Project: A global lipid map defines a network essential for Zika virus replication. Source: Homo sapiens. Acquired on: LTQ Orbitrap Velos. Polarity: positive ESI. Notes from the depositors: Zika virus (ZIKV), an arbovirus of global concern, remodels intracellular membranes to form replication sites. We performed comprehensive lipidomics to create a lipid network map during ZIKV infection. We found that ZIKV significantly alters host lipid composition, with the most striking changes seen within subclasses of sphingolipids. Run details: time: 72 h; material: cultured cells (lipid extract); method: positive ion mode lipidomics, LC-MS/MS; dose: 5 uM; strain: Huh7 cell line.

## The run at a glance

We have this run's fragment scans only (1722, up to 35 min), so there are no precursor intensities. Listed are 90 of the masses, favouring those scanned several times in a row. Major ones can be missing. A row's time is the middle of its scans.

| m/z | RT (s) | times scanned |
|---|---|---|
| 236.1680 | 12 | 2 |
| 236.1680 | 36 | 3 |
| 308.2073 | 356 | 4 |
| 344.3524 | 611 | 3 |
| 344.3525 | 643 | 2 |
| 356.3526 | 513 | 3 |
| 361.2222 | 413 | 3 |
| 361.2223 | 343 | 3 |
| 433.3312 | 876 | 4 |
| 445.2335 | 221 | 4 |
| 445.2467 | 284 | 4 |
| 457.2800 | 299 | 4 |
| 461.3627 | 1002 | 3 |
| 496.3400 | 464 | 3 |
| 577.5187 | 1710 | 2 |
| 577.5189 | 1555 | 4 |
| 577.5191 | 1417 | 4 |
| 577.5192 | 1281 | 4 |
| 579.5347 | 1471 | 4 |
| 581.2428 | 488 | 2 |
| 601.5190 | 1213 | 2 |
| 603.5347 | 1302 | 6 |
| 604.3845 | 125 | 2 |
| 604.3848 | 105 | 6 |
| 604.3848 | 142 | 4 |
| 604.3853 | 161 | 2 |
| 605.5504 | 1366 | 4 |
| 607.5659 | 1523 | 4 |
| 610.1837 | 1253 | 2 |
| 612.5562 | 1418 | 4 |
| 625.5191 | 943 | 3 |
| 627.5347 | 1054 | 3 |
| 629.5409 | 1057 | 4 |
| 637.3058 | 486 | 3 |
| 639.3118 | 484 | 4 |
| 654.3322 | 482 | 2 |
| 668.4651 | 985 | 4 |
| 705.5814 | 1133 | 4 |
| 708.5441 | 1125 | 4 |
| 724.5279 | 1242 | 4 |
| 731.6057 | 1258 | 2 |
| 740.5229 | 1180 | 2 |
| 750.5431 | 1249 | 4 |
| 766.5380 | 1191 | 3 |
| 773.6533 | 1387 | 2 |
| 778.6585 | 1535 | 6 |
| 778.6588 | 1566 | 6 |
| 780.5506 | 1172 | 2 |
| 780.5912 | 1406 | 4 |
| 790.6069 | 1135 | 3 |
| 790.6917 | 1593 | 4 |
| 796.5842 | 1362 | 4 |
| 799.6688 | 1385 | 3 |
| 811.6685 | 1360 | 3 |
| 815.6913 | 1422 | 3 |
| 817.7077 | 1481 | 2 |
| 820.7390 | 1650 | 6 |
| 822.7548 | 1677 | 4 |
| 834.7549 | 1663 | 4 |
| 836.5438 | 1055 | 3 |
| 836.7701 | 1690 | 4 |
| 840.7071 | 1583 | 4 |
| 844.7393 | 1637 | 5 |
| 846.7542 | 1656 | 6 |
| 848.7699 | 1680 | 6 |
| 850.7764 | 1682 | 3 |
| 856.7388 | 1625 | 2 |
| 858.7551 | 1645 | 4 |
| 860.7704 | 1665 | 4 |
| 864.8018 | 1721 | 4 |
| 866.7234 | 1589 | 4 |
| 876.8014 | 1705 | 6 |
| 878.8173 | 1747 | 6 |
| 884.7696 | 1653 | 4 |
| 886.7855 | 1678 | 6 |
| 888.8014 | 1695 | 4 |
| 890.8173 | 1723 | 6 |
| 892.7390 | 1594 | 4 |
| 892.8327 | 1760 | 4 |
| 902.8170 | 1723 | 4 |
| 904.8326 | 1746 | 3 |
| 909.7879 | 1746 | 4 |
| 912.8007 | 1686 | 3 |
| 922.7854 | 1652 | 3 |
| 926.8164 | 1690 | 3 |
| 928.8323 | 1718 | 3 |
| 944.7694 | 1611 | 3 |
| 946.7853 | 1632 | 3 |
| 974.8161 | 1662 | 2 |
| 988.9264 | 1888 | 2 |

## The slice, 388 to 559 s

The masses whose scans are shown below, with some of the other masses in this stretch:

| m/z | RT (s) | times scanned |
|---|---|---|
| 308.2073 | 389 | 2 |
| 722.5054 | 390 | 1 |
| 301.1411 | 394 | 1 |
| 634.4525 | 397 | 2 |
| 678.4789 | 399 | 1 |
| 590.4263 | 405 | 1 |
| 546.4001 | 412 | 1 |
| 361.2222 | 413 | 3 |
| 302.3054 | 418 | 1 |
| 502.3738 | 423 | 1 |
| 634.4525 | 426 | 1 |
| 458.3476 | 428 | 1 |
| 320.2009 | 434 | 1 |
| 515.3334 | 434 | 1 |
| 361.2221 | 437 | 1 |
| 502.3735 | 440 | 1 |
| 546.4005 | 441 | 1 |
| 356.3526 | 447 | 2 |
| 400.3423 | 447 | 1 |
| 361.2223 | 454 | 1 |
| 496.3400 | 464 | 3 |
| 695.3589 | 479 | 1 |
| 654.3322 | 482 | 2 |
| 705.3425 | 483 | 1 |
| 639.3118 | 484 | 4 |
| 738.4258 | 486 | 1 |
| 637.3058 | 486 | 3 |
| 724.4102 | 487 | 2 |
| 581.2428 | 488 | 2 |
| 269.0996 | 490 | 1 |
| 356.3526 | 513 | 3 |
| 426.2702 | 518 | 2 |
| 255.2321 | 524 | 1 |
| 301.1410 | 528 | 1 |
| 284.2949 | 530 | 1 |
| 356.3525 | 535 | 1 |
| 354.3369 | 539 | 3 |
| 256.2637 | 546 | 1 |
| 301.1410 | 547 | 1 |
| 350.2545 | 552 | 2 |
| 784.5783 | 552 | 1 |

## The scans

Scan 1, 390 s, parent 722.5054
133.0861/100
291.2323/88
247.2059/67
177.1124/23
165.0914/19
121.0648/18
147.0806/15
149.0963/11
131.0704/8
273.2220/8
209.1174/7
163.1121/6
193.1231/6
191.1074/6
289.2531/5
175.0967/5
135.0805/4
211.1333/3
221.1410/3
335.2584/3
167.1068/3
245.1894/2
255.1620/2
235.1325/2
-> Tentatively CCCCCCCCCc1ccc(OCCOCCOCCOCCOCCOCCOCCOCCOCCOCCOCCO)cc1 or a related isomer (C37H68O12, [M+NH4]+).
Structure candidates for C37H68O12 [M+NH4]+, most likely first:
- CCCCCCCCCc1ccc(OCCOCCOCCOCCOCCOCCOCCOCCOCCOCCOCCO)cc1 0.39
- CCCCCCC(C)(C)c1ccc(OCCOCCOCCOCCOCCOCCOCCOCCOCCOCCOCCO)cc1 0.05
- CCC(C)CCC(CC)c1ccc(OCCOCCOCCOCCOCCOCCOCCOCCOCCOCCOCCO)cc1 0.05
- CCCCCC(C)(CC)c1ccc(OCCOCCOCCOCCOCCOCCOCCOCCOCCOCCOCCO)cc1 0.04
- not listed 0.47
Peak assignments:
- m/z 121.0648 C8H9O+
- m/z 131.0704 C6H11O3+
- m/z 133.0861 C6H13O3+
- m/z 147.0806 C10H11O+
- m/z 149.0963 C10H13O+
- m/z 163.1121 C11H15O+
- m/z 165.0914 C10H13O2+
- m/z 175.0967 C8H15O4+
- m/z 177.1124 C8H17O4+
- m/z 191.1074 C12H15O2+
- m/z 193.1231 C12H17O2+
- m/z 209.1174 C12H17O3+
- m/z 247.2059 C17H27O+
- m/z 273.2220 C19H29O+
- m/z 289.2531 C20H33O+
- m/z 291.2323 C19H31O2+

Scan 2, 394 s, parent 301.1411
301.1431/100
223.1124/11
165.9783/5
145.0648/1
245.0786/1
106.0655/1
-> Likely formula C16H22O4 ([M+Na]+, ion C16H22NaO4+).
Structure candidates for C16H22O4 [M+Na]+, most likely first:
- Dibutyl phthalate, CCCCOC(=O)c1ccccc1C(=O)OCCCC 0.18
- not listed 0.82
Peak assignments:
- m/z 145.0648 C10H9O+
- m/z 223.1124 C16H15O+
- m/z 245.0786 C12H14NaO4+ (C4H8 lost)
- m/z 301.1431 C16H22NaO4+ (precursor)

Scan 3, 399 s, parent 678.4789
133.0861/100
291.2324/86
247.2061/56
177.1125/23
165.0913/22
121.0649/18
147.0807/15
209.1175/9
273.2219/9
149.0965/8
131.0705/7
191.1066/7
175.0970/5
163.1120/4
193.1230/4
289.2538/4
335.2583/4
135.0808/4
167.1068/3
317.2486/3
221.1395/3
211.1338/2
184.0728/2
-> Tentatively CCCCCCCCCc1ccc(OCCOCCOCCOCCOCCOCCOCCOCCOCCOCCO)cc1 or a related isomer (C35H64O11, [M+NH4]+). Likely class: Phenol ethers.
Structure candidates for C35H64O11 [M+NH4]+, most likely first:
- CCCCCCCCCc1ccc(OCCOCCOCCOCCOCCOCCOCCOCCOCCOCCO)cc1 0.34
- CC(C)CC(C)CC(C)c1ccc(OCCOCCOCCOCCOCCOCCOCCOCCOCCOCCO)cc1 0.06
- CCC(C)CCC(CC)c1ccc(OCCOCCOCCOCCOCCOCCOCCOCCOCCOCCO)cc1 0.06
- CCCCCCC(C)(C)c1ccc(OCCOCCOCCOCCOCCOCCOCCOCCOCCOCCO)cc1 0.04
- CC(C)CCCCCCc1ccc(OCCOCCOCCOCCOCCOCCOCCOCCOCCOCCO)cc1 0.03
- not listed 0.47
Peak assignments:
- m/z 121.0649 C8H9O+
- m/z 131.0705 C6H11O3+
- m/z 133.0861 C6H13O3+
- m/z 147.0807 C10H11O+
- m/z 149.0965 C10H13O+
- m/z 163.1120 C11H15O+
- m/z 165.0913 C10H13O2+
- m/z 175.0970 C8H15O4+
- m/z 177.1125 C8H17O4+
- m/z 191.1066 C12H15O2+
- m/z 193.1230 C12H17O2+
- m/z 209.1175 C12H17O3+
- m/z 247.2061 C17H27O+
- m/z 273.2219 C19H29O+
- m/z 291.2324 C19H31O2+

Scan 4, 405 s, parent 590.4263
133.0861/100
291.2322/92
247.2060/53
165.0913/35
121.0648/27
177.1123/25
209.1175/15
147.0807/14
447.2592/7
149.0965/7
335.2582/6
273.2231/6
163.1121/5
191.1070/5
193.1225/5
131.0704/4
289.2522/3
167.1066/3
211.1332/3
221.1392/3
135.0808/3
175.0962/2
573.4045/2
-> Tentatively CCCCCCCCCc1ccc(OCCOCCOCCOCCOCCOCCOCCOCCO)cc1 or a related isomer (C31H56O9, [M+NH4]+).
Structure candidates for C31H56O9 [M+NH4]+, most likely first:
- CCCCCCCCCc1ccc(OCCOCCOCCOCCOCCOCCOCCOCCO)cc1 0.32
- CCCCCCC(C)(C)c1ccc(OCCOCCOCCOCCOCCOCCOCCOCCO)cc1 0.06
- CCC(C)CCC(CC)c1ccc(OCCOCCOCCOCCOCCOCCOCCOCCO)cc1 0.04
- CCCCC(CCCC)c1ccc(OCCOCCOCCOCCOCCOCCOCCOCCO)cc1 0.04
- CCCCCC(C)(CC)c1ccc(OCCOCCOCCOCCOCCOCCOCCOCCO)cc1 0.03
- not listed 0.51
Peak assignments:
- m/z 121.0648 C8H9O+
- m/z 131.0704 C6H11O3+
- m/z 147.0807 C10H11O+
- m/z 149.0965 C10H13O+
- m/z 163.1121 C11H15O+
- m/z 165.0913 C10H13O2+
- m/z 191.1070 C12H15O2+
- m/z 193.1225 C12H17O2+
- m/z 209.1175 C12H17O3+
- m/z 247.2060 C17H27O+
- m/z 291.2322 C19H31O2+
- m/z 447.2592 C22H39O9+

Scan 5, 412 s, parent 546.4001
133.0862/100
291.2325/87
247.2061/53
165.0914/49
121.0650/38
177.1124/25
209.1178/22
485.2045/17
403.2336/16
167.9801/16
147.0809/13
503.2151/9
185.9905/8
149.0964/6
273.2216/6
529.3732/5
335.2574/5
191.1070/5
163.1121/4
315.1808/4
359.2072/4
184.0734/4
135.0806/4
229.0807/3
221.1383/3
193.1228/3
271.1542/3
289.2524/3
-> Tentatively CCCCCCCCCc1ccc(OCCOCCOCCOCCOCCOCCOCCO)cc1 or a related isomer (C29H52O8, [M+NH4]+).
Structure candidates for C29H52O8 [M+NH4]+, most likely first:
- CCCCCCCCCc1ccc(OCCOCCOCCOCCOCCOCCOCCO)cc1 0.21
- CCCCCCC(C)(C)c1ccc(OCCOCCOCCOCCOCCOCCOCCO)cc1 0.17
- not listed 0.62
Peak assignments:
- m/z 121.0650 C8H9O+
- m/z 147.0809 C10H11O+
- m/z 149.0964 C10H13O+
- m/z 163.1121 C11H15O+
- m/z 165.0914 C10H13O2+
- m/z 191.1070 C12H15O2+
- m/z 209.1178 C12H17O3+
- m/z 247.2061 C17H27O+
- m/z 273.2216 C19H29O+
- m/z 291.2325 C19H31O2+
- m/z 315.1808 C16H27O6+
- m/z 403.2336 C20H35O8+
- m/z 529.3732 C29H53O8+ (NH3 lost)

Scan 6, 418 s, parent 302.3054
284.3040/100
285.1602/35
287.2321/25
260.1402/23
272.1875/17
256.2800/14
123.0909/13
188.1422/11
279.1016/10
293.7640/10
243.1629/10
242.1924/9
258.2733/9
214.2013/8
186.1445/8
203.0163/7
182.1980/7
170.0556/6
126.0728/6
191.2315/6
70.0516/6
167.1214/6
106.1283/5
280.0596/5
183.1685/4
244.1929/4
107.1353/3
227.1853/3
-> Tentative composition C18H40NO2+. Much of the strong signal is not assigned to this ion.

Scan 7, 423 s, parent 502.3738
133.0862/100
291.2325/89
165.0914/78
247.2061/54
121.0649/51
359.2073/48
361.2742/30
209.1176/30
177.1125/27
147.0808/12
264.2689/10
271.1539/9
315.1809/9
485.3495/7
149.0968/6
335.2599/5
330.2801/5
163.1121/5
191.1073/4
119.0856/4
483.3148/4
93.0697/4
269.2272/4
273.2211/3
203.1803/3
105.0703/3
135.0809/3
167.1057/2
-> Tentatively CCCCCCCCCc1ccc(OCCOCCOCCOCCOCCOCCO)cc1 or a related isomer (C27H48O7, [M+NH4]+). Likely class: Benzene and substituted derivatives.
Structure candidates for C27H48O7 [M+NH4]+, most likely first:
- CCCCCCCCCc1ccc(OCCOCCOCCOCCOCCOCCO)cc1 0.37
- CCCCCCC(C)(C)c1ccc(OCCOCCOCCOCCOCCOCCO)cc1 0.29
- CCC(C)CCC(CC)c1ccc(OCCOCCOCCOCCOCCOCCO)cc1 0.04
- not listed 0.30
Peak assignments:
- m/z 119.0856 C9H11+
- m/z 121.0649 C8H9O+
- m/z 147.0808 C10H11O+
- m/z 149.0968 C10H13O+
- m/z 163.1121 C11H15O+
- m/z 165.0914 C10H13O2+
- m/z 191.1073 C12H15O2+
- m/z 209.1176 C12H17O3+
- m/z 247.2061 C17H27O+
- m/z 264.2689 C18H34N+
- m/z 271.1539 C14H23O5+
- m/z 315.1809 C16H27O6+
- m/z 359.2073 C18H31O7+
- m/z 485.3495 C27H49O7+ (NH3 lost)

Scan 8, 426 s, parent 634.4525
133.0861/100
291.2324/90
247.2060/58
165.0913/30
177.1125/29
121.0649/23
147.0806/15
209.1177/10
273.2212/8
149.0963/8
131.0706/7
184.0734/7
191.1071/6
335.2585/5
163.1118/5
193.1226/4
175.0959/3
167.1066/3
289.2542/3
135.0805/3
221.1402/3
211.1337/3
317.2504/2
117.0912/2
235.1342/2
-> [M+NH4]+ of C33H60O10; best candidate, uncertain: Nonoxynol-9, CCCCCCCCCc1ccc(OCCOCCOCCOCCOCCOCCOCCOCCOCCO)cc1.
Structure candidates for C33H60O10 [M+NH4]+, most likely first:
- Nonoxynol-9, CCCCCCCCCc1ccc(OCCOCCOCCOCCOCCOCCOCCOCCOCCO)cc1 0.52
- CCC(C)CCC(CC)c1ccc(OCCOCCOCCOCCOCCOCCOCCOCCOCCO)cc1 0.07
- CCC(C)CC(C)(CC)c1ccc(OCCOCCOCCOCCOCCOCCOCCOCCOCCO)cc1 0.06
- CCCCCCC(C)(C)c1ccc(OCCOCCOCCOCCOCCOCCOCCOCCOCCO)cc1 0.05
- not listed 0.30
Peak assignments:
- m/z 121.0649 C8H9O+
- m/z 131.0706 C6H11O3+
- m/z 133.0861 C6H13O3+
- m/z 147.0806 C10H11O+
- m/z 149.0963 C10H13O+
- m/z 163.1118 C11H15O+
- m/z 165.0913 C10H13O2+
- m/z 177.1125 C8H17O4+
- m/z 191.1071 C12H15O2+
- m/z 209.1177 C12H17O3+
- m/z 247.2060 C17H27O+
- m/z 273.2212 C19H29O+
- m/z 291.2324 C19H31O2+
- m/z 335.2585 C21H35O3+

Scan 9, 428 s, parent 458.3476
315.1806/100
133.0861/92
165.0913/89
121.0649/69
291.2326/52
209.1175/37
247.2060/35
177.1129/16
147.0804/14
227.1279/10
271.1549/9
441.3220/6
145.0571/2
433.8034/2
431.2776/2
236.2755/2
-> Likely formula C25H44O6 ([M+NH4]+, ion C25H48NO6+). Likely class: Benzene and substituted derivatives.
Structure candidates for C25H44O6 [M+NH4]+, most likely first:
- CCCCCCC(C)(C)c1ccc(OCCOCCOCCOCCOCCO)cc1 0.43
- CCCCCCCCCc1ccc(OCCOCCOCCOCCOCCO)cc1 0.11
- CCCCCC(C)(CC)c1ccc(OCCOCCOCCOCCOCCO)cc1 0.04
- CCC(C)CCC(CC)c1ccc(OCCOCCOCCOCCOCCO)cc1 0.04
- not listed 0.38
Peak assignments:
- m/z 121.0649 C8H9O+
- m/z 147.0804 C10H11O+
- m/z 165.0913 C10H13O2+
- m/z 209.1175 C12H17O3+
- m/z 227.1279 C12H19O4+
- m/z 247.2060 C17H27O+
- m/z 271.1549 C14H23O5+
- m/z 315.1806 C16H27O6+
- m/z 441.3220 C25H45O6+ (NH3 lost)

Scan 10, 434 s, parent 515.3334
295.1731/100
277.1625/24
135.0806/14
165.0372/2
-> Fragments with one fitting formula: 135.0806 C9H11O+. Candidate ion formulas, none certain: C27H51N2O3S2+ 0.13.

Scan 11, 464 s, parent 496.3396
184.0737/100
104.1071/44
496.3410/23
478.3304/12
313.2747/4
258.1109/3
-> Lipid: LPC 16:0 (C24H50NO7P, [M+H]+).
Peak assignments:
- m/z 104.1071 C5H14NO+
- m/z 184.0737 C5H15NO4P+
- m/z 313.2747 C19H37O3+
- m/z 478.3304 C24H49NO6P+ (H2O lost)
- m/z 496.3410 C24H51NO7P+ (precursor)

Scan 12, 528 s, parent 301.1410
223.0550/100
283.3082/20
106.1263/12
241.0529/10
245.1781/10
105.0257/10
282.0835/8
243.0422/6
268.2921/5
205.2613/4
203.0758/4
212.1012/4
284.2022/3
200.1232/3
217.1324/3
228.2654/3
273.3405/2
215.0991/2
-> Tentative composition C16H22NaO4+. A better scan would help confirm this. Much of the strong signal is not assigned to this ion.

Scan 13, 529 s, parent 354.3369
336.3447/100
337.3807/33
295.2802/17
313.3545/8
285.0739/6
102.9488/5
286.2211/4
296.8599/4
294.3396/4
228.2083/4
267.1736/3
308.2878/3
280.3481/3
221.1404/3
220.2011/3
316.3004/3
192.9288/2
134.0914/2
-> Tentative composition C22H44NO2+.

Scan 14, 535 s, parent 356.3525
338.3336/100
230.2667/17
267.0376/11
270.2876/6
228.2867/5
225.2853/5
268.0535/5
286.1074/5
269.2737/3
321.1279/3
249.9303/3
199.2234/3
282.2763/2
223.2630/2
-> Tentative composition C22H46NO2+.

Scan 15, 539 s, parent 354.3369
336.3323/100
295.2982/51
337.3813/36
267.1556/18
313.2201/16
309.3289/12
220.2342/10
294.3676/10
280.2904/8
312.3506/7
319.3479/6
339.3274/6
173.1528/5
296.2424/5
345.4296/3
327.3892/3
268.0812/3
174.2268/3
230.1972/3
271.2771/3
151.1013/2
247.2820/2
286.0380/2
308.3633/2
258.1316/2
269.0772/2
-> Tentative composition C22H44NO2+. Much of the strong signal is not assigned to this ion.

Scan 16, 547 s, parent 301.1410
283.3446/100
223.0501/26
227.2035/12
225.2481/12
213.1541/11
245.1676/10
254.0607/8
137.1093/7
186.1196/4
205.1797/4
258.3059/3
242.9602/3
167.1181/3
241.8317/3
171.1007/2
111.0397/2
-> Ion formula C16H22NaO4+; adduct and structure open. A better scan would help confirm this. Much of the strong signal is not assigned to this ion.

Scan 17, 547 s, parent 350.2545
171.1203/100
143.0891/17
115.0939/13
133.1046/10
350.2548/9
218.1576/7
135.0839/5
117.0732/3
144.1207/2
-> Candidate ion formulas, none certain: C18H40NOS2+ 0.21.

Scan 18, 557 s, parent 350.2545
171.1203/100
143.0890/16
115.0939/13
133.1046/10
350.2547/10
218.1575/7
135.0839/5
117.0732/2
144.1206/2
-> Candidate ion formulas, none certain: C18H40NOS2+ 0.21.

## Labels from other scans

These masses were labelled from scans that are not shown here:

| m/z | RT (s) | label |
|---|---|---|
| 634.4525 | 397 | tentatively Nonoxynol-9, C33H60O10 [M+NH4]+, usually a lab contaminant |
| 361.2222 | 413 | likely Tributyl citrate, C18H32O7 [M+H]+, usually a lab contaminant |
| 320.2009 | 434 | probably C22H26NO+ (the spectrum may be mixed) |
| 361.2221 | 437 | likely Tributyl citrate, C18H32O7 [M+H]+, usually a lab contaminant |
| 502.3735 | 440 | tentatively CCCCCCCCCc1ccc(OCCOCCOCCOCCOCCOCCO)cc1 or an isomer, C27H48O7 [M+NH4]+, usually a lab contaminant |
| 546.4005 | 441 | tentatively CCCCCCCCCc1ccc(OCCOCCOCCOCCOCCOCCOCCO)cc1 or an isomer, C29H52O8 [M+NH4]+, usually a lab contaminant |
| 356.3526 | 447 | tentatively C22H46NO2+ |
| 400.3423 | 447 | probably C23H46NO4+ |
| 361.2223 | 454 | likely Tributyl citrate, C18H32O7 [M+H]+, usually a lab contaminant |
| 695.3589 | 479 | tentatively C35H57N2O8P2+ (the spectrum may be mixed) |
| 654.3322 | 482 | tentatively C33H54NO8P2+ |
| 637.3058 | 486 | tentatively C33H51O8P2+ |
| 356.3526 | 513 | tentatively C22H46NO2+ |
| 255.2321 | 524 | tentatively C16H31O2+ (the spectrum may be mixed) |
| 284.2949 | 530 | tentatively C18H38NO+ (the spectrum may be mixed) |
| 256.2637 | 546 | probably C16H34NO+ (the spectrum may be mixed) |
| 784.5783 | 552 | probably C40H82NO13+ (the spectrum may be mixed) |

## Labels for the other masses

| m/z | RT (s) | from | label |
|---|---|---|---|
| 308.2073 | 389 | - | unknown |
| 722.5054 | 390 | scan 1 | tentatively CCCCCCCCCc1ccc(OCCOCCOCCOCCOCCOCCOCCOCCOCCOCCOCCO)cc1 or an isomer, C37H68O12 [M+NH4]+, usually a lab contaminant |
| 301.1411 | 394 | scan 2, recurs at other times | probably C16H22O4 [M+Na]+ (perhaps background, or a peak's tail) |
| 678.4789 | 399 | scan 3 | tentatively CCCCCCCCCc1ccc(OCCOCCOCCOCCOCCOCCOCCOCCOCCOCCO)cc1 or an isomer, C35H64O11 [M+NH4]+, usually a lab contaminant |
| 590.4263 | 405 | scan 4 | tentatively CCCCCCCCCc1ccc(OCCOCCOCCOCCOCCOCCOCCOCCO)cc1 or an isomer, C31H56O9 [M+NH4]+, usually a lab contaminant |
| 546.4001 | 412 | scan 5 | tentatively CCCCCCCCCc1ccc(OCCOCCOCCOCCOCCOCCOCCO)cc1 or an isomer, C29H52O8 [M+NH4]+, usually a lab contaminant |
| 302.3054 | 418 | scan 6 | tentatively C18H40NO2+ (the spectrum may be mixed) |
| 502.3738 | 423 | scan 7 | tentatively CCCCCCCCCc1ccc(OCCOCCOCCOCCOCCOCCO)cc1 or an isomer, C27H48O7 [M+NH4]+, usually a lab contaminant |
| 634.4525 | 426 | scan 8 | tentatively Nonoxynol-9, C33H60O10 [M+NH4]+, usually a lab contaminant |
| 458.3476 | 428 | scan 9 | probably C25H44O6 [M+NH4]+, in a PEG-type series, so probably a contaminant |
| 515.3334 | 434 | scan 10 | unknown |
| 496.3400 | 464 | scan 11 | LPC 16:0, C24H50NO7P [M+H]+ |
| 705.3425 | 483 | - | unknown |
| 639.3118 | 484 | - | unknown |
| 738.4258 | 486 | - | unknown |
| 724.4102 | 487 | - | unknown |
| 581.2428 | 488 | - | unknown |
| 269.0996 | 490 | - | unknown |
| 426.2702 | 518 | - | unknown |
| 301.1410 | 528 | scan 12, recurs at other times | tentatively C16H22NaO4+ (the spectrum may be mixed) (perhaps background, or a peak's tail) |
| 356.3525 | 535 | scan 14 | tentatively C22H46NO2+ |
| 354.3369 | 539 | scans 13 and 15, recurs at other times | tentatively C22H44NO2+ (perhaps background, or a peak's tail) |
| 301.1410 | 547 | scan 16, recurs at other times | probably C16H22NaO4+ (the spectrum may be mixed) (perhaps background, or a peak's tail) |
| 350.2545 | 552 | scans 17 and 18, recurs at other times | unknown (perhaps background, or a peak's tail) |